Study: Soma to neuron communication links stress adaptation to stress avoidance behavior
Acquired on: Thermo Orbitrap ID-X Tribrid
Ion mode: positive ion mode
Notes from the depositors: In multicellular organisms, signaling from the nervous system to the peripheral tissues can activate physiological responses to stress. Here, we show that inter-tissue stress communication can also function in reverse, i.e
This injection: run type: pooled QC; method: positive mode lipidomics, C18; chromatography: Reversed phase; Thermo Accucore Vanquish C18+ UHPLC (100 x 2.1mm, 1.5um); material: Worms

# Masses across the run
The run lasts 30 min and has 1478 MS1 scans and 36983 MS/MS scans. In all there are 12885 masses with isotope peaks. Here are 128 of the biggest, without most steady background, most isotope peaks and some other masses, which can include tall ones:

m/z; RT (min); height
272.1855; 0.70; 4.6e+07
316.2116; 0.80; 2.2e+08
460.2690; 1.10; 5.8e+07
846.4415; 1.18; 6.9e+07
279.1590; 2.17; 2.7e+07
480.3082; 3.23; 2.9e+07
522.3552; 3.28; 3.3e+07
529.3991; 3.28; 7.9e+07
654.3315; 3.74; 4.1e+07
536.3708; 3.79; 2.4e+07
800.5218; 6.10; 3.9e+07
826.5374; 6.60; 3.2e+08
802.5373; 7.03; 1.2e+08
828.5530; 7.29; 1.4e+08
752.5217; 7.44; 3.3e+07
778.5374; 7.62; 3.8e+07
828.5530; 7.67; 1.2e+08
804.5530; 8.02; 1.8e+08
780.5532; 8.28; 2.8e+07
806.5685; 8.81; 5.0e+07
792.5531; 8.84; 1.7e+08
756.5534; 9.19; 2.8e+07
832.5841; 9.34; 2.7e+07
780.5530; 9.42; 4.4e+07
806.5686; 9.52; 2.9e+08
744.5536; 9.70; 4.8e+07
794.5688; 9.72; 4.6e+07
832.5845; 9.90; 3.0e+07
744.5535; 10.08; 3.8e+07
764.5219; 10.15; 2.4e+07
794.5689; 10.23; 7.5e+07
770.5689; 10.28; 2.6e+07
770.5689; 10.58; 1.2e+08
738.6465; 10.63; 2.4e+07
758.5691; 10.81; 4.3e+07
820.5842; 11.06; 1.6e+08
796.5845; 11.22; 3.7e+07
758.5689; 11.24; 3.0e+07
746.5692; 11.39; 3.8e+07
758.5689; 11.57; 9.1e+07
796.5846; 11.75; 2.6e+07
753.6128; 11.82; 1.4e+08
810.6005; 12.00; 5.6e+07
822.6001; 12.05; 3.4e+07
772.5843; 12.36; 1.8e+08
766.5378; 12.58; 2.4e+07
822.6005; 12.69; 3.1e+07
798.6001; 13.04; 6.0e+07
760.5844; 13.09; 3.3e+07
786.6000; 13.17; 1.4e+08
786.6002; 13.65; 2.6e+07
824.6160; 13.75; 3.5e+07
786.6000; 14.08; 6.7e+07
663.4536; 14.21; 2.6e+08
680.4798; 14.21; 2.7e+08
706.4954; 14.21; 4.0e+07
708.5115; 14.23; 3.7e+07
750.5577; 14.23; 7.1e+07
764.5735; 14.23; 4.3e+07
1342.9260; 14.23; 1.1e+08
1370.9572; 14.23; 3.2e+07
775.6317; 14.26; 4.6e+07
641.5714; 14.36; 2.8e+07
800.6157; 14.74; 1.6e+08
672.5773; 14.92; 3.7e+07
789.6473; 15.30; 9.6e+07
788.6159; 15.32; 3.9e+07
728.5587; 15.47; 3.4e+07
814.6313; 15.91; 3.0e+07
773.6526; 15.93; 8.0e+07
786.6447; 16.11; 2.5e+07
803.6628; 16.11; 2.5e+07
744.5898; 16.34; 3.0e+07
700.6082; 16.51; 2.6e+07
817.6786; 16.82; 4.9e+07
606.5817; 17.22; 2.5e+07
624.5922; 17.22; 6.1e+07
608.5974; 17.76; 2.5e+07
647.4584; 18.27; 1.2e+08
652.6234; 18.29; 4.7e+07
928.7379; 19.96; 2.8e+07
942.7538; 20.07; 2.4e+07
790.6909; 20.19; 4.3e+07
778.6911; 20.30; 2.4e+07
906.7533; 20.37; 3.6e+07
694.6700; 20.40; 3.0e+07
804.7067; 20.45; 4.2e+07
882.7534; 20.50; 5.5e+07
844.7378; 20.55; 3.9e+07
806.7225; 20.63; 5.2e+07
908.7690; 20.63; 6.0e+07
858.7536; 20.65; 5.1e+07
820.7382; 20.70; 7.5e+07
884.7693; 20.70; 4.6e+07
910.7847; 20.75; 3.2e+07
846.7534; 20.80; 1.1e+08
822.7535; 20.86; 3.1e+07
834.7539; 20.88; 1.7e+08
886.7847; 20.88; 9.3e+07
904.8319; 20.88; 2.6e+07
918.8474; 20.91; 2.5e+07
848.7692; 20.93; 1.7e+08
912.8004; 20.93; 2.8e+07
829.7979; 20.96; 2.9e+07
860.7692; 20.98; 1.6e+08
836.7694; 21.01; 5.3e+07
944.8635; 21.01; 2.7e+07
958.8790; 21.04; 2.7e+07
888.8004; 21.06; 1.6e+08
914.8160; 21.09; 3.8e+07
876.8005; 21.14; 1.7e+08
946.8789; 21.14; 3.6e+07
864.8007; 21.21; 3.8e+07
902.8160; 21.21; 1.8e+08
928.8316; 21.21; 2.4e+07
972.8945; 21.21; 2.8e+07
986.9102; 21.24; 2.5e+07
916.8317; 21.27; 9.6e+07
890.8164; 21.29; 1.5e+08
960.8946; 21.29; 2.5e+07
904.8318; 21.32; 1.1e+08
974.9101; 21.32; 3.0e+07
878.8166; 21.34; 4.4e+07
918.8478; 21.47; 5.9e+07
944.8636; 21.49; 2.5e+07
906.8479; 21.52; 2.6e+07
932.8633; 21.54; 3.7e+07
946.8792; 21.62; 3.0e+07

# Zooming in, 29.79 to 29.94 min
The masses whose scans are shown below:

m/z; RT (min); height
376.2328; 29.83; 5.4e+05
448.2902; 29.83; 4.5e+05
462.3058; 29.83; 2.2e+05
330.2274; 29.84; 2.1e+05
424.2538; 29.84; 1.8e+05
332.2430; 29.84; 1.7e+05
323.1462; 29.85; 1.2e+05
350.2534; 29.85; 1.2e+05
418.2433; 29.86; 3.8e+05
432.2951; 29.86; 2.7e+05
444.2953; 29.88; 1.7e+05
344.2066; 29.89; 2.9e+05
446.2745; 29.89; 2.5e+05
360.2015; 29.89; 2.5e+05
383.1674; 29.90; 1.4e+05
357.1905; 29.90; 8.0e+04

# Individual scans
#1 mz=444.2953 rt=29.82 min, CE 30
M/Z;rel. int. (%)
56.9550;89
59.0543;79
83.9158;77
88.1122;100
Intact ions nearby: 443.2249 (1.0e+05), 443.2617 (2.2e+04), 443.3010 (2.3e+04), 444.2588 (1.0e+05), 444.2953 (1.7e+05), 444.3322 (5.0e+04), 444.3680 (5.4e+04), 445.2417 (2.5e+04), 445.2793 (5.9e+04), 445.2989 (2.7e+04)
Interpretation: Tentative composition C23H42NO7+. A better scan would help confirm this. Much of the strong signal is not assigned to this ion. The spectrum may be mixed.

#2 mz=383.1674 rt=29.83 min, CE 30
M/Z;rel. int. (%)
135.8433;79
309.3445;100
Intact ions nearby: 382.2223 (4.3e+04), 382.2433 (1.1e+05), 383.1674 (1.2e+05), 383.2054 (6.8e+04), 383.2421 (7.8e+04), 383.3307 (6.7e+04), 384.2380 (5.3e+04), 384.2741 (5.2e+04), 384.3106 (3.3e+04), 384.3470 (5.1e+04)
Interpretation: Tentative composition C17H28NaO8+. Another ion of the same compound would help confirm this. The spectrum may be mixed.

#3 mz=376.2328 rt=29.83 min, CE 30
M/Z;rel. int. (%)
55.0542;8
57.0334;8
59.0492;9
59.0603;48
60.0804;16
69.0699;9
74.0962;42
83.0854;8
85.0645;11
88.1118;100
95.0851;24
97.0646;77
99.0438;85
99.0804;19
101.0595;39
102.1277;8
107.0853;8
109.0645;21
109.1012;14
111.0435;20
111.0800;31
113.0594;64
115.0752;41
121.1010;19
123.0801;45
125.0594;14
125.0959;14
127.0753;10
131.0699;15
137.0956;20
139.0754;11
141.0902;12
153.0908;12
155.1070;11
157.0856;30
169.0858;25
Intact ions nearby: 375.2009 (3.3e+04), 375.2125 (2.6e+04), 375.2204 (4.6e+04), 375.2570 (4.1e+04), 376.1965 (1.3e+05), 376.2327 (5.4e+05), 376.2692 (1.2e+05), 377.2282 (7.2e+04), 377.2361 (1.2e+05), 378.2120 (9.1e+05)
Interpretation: Tentative composition C18H34NO7+. (p = 0.65).
Peak formulas, by exact mass:
55.0542 = C4H7+
57.0334 = C3H5O+
59.0492 = C3H7O+
69.0699 = C5H9+
83.0854 = C6H11+
85.0645 = C5H9O+
95.0851 = C7H11+
97.0646 = C6H9O+
99.0438 = C5H7O2+
99.0804 = C6H11O+
101.0595 = C5H9O2+
107.0853 = C8H11+
109.0645 = C7H9O+
109.1012 = C8H13+
111.0435 = C6H7O2+
111.0800 = C7H11O+
113.0594 = C6H9O2+
115.0752 = C6H11O2+
121.1010 = C9H13+
123.0801 = C8H11O+
125.0594 = C7H9O2+
125.0959 = C8H13O+
127.0753 = C7H11O2+
131.0699 = C6H11O3+
137.0956 = C9H13O+
139.0754 = C8H11O2+
141.0902 = C8H13O2+
153.0908 = C9H13O2+
155.1070 = C9H15O2+
157.0856 = C8H13O3+
169.0858 = C9H13O3+

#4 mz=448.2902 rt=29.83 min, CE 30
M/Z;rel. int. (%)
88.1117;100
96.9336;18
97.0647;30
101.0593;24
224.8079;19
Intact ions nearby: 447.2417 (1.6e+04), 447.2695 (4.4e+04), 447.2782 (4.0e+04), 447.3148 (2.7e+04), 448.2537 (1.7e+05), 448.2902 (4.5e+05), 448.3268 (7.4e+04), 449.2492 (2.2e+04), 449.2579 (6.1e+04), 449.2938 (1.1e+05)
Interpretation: The ion is C22H42NO8+. A better scan would help confirm this. (p = 0.91).
Peak formulas, by exact mass:
97.0647 = C6H9O+
101.0593 = C5H9O2+

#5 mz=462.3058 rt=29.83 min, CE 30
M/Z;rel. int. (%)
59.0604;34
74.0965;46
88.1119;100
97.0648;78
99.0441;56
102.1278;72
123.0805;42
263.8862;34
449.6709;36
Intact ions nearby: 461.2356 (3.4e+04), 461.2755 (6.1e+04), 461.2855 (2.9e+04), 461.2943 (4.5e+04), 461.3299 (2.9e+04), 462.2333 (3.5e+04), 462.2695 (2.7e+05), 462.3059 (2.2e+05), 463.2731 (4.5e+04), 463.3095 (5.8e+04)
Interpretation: Tentative composition C23H44NO8+. Another ion of the same compound would help confirm this. (p = 0.66) The spectrum may be mixed.
Peak formulas, by exact mass:
74.0965 = C4H12N+
88.1119 = C5H14N+
97.0648 = C6H9O+
99.0441 = C5H7O2+
102.1278 = C6H16N+
123.0805 = C8H11O+

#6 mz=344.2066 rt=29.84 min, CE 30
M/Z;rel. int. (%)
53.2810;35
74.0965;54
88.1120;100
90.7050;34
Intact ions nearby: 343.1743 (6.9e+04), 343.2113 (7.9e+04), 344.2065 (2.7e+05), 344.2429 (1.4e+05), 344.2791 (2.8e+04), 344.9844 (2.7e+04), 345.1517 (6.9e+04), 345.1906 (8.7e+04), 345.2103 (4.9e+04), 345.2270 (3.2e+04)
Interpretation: Tentative composition C17H30NO6+. A better scan would help confirm this. (p = 0.87).
Peak formulas, by exact mass:
74.0965 = C4H12N+
88.1120 = C5H14N+

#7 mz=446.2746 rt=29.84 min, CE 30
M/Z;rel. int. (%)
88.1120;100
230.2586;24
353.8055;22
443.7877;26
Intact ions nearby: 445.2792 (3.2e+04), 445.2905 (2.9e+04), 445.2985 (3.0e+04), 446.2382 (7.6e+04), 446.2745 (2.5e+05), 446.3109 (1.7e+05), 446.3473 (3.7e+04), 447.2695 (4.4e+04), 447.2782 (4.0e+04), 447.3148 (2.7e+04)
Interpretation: Tentative composition C22H40NO8+. A better scan would help confirm this. (p = 0.88) The spectrum may be mixed.
Peak formulas, by exact mass:
88.1120 = C5H14N+

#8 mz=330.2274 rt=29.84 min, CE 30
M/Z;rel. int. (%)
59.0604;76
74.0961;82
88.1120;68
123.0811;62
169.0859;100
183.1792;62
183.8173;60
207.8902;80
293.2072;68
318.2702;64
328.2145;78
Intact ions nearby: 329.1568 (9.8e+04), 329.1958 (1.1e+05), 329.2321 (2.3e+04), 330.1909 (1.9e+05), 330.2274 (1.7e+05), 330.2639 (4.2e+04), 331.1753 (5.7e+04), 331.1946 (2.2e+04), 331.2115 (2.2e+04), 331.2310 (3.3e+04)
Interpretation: The ion is C17H32NO5+. Much of the strong signal is not assigned to this ion. The spectrum may be mixed.

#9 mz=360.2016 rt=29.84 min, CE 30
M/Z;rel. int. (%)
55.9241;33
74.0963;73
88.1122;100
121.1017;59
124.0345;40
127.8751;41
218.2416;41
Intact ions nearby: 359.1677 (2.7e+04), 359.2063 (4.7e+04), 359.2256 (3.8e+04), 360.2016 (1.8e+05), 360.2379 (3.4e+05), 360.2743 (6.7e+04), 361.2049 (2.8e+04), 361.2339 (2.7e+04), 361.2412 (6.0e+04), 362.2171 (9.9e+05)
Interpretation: Tentative composition C17H30NO7+. A better scan would help confirm this. (p = 0.83) The spectrum may be mixed.
Peak formulas, by exact mass:
74.0963 = C4H12N+
88.1122 = C5H14N+
121.1017 = C9H13+

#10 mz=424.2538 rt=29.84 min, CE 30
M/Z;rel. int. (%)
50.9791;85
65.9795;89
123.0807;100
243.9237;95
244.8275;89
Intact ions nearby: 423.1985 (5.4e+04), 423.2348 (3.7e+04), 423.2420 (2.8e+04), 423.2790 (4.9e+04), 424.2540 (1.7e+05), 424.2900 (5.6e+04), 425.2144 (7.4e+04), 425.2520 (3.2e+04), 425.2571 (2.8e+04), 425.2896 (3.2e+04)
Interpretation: Tentative composition C19H38NO9+. Another ion of the same compound would help confirm this. Much of the strong signal is not assigned to this ion.

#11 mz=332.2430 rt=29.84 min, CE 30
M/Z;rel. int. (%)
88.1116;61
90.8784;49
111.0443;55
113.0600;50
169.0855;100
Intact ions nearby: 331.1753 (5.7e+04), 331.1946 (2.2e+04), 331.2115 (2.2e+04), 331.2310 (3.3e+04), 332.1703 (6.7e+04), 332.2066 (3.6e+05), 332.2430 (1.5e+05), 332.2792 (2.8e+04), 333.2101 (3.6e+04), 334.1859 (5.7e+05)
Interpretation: Tentative composition C17H34NO5+. A better scan would help confirm this. (p = 0.87) The spectrum may be mixed.
Peak formulas, by exact mass:
88.1116 = C5H14N+
111.0443 = C6H7O2+
113.0600 = C6H9O2+
169.0855 = C9H13O3+

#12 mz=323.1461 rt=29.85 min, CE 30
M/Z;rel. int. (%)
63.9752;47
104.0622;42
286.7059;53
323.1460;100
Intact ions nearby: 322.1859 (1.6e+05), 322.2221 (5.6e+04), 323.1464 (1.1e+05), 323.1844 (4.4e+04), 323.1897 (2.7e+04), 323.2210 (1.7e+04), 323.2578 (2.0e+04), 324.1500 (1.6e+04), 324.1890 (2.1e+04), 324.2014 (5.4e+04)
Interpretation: The ion is C15H24NaO6+. Another ion of the same compound would help confirm this. The spectrum may be mixed.

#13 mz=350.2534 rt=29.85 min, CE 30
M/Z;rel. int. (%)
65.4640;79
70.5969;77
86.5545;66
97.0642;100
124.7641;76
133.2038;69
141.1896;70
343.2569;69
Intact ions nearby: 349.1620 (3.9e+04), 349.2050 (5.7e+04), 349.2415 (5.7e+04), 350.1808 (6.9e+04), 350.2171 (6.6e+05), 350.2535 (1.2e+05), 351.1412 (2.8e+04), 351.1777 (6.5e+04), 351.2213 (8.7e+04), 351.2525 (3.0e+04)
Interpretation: Tentative composition C17H36NO6+. Another ion of the same compound would help confirm this. Much of the strong signal is not assigned to this ion. The spectrum may be mixed.

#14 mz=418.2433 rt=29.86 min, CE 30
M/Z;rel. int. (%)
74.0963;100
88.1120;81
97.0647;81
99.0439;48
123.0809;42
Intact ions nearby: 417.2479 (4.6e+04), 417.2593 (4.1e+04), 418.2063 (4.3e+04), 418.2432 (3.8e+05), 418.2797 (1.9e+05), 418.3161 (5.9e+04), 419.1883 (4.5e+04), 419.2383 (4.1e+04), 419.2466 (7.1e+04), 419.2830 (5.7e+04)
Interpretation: Tentative composition C20H36NO8+. A better scan would help confirm this. (p = 0.83).
Peak formulas, by exact mass:
74.0963 = C4H12N+
88.1120 = C5H14N+
97.0647 = C6H9O+
99.0439 = C5H7O2+
123.0809 = C8H11O+

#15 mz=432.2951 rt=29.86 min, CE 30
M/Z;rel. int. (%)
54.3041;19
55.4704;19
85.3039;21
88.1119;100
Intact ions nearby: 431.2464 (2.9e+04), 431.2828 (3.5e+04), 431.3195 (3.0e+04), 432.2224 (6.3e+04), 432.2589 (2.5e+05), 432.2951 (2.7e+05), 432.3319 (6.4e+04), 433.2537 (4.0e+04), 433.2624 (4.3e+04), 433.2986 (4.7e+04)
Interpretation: Tentative composition C22H42NO7+. A better scan would help confirm this. (p = 0.89) The spectrum may be mixed.
Peak formulas, by exact mass:
88.1119 = C5H14N+

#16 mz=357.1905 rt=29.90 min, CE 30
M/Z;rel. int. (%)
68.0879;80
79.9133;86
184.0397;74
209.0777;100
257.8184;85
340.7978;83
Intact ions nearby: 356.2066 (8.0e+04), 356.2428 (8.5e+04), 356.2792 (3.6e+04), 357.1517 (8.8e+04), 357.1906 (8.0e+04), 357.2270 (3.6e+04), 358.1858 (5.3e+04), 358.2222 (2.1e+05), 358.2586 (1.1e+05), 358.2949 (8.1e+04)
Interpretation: Tentative composition C18H29O7+. Another ion of the same compound would help confirm this. Much of the strong signal is not assigned to this ion. The spectrum may be mixed.

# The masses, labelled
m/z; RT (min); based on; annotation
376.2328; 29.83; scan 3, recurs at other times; tentatively C18H34NO7+ (perhaps background, or a peak's tail)
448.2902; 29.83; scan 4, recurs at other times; probably C22H42NO8+ (perhaps background, or a peak's tail)
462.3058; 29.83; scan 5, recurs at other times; tentatively C23H44NO8+ (the spectrum may be mixed) (perhaps background, or a peak's tail)
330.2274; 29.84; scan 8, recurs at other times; probably C17H32NO5+ (the spectrum may be mixed) (perhaps background, or a peak's tail)
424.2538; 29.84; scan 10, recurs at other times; tentatively C19H38NO9+ (the spectrum may be mixed) (perhaps background, or a peak's tail)
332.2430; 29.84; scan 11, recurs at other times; tentatively C17H34NO5+ (the spectrum may be mixed) (perhaps background, or a peak's tail)
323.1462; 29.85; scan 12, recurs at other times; probably C15H24NaO6+ (the spectrum may be mixed) (perhaps background, or a peak's tail)
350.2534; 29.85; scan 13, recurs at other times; tentatively C17H36NO6+ (the spectrum may be mixed) (perhaps background, or a peak's tail)
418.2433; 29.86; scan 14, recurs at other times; tentatively C20H36NO8+ (perhaps background, or a peak's tail)
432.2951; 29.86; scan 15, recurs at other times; tentatively C22H42NO7+ (the spectrum may be mixed) (perhaps background, or a peak's tail)
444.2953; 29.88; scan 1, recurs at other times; tentatively C23H42NO7+ (the spectrum may be mixed) (perhaps background, or a peak's tail)
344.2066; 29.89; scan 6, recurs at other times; tentatively C17H30NO6+ (perhaps background, or a peak's tail)
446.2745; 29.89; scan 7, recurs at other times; tentatively C22H40NO8+ (the spectrum may be mixed) (perhaps background, or a peak's tail)
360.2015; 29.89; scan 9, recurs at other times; tentatively C17H30NO7+ (the spectrum may be mixed) (perhaps background, or a peak's tail)
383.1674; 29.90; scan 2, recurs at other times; tentatively C17H28NaO8+ (the spectrum may be mixed) (perhaps background, or a peak's tail)
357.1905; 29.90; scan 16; tentatively C18H29O7+ (the spectrum may be mixed)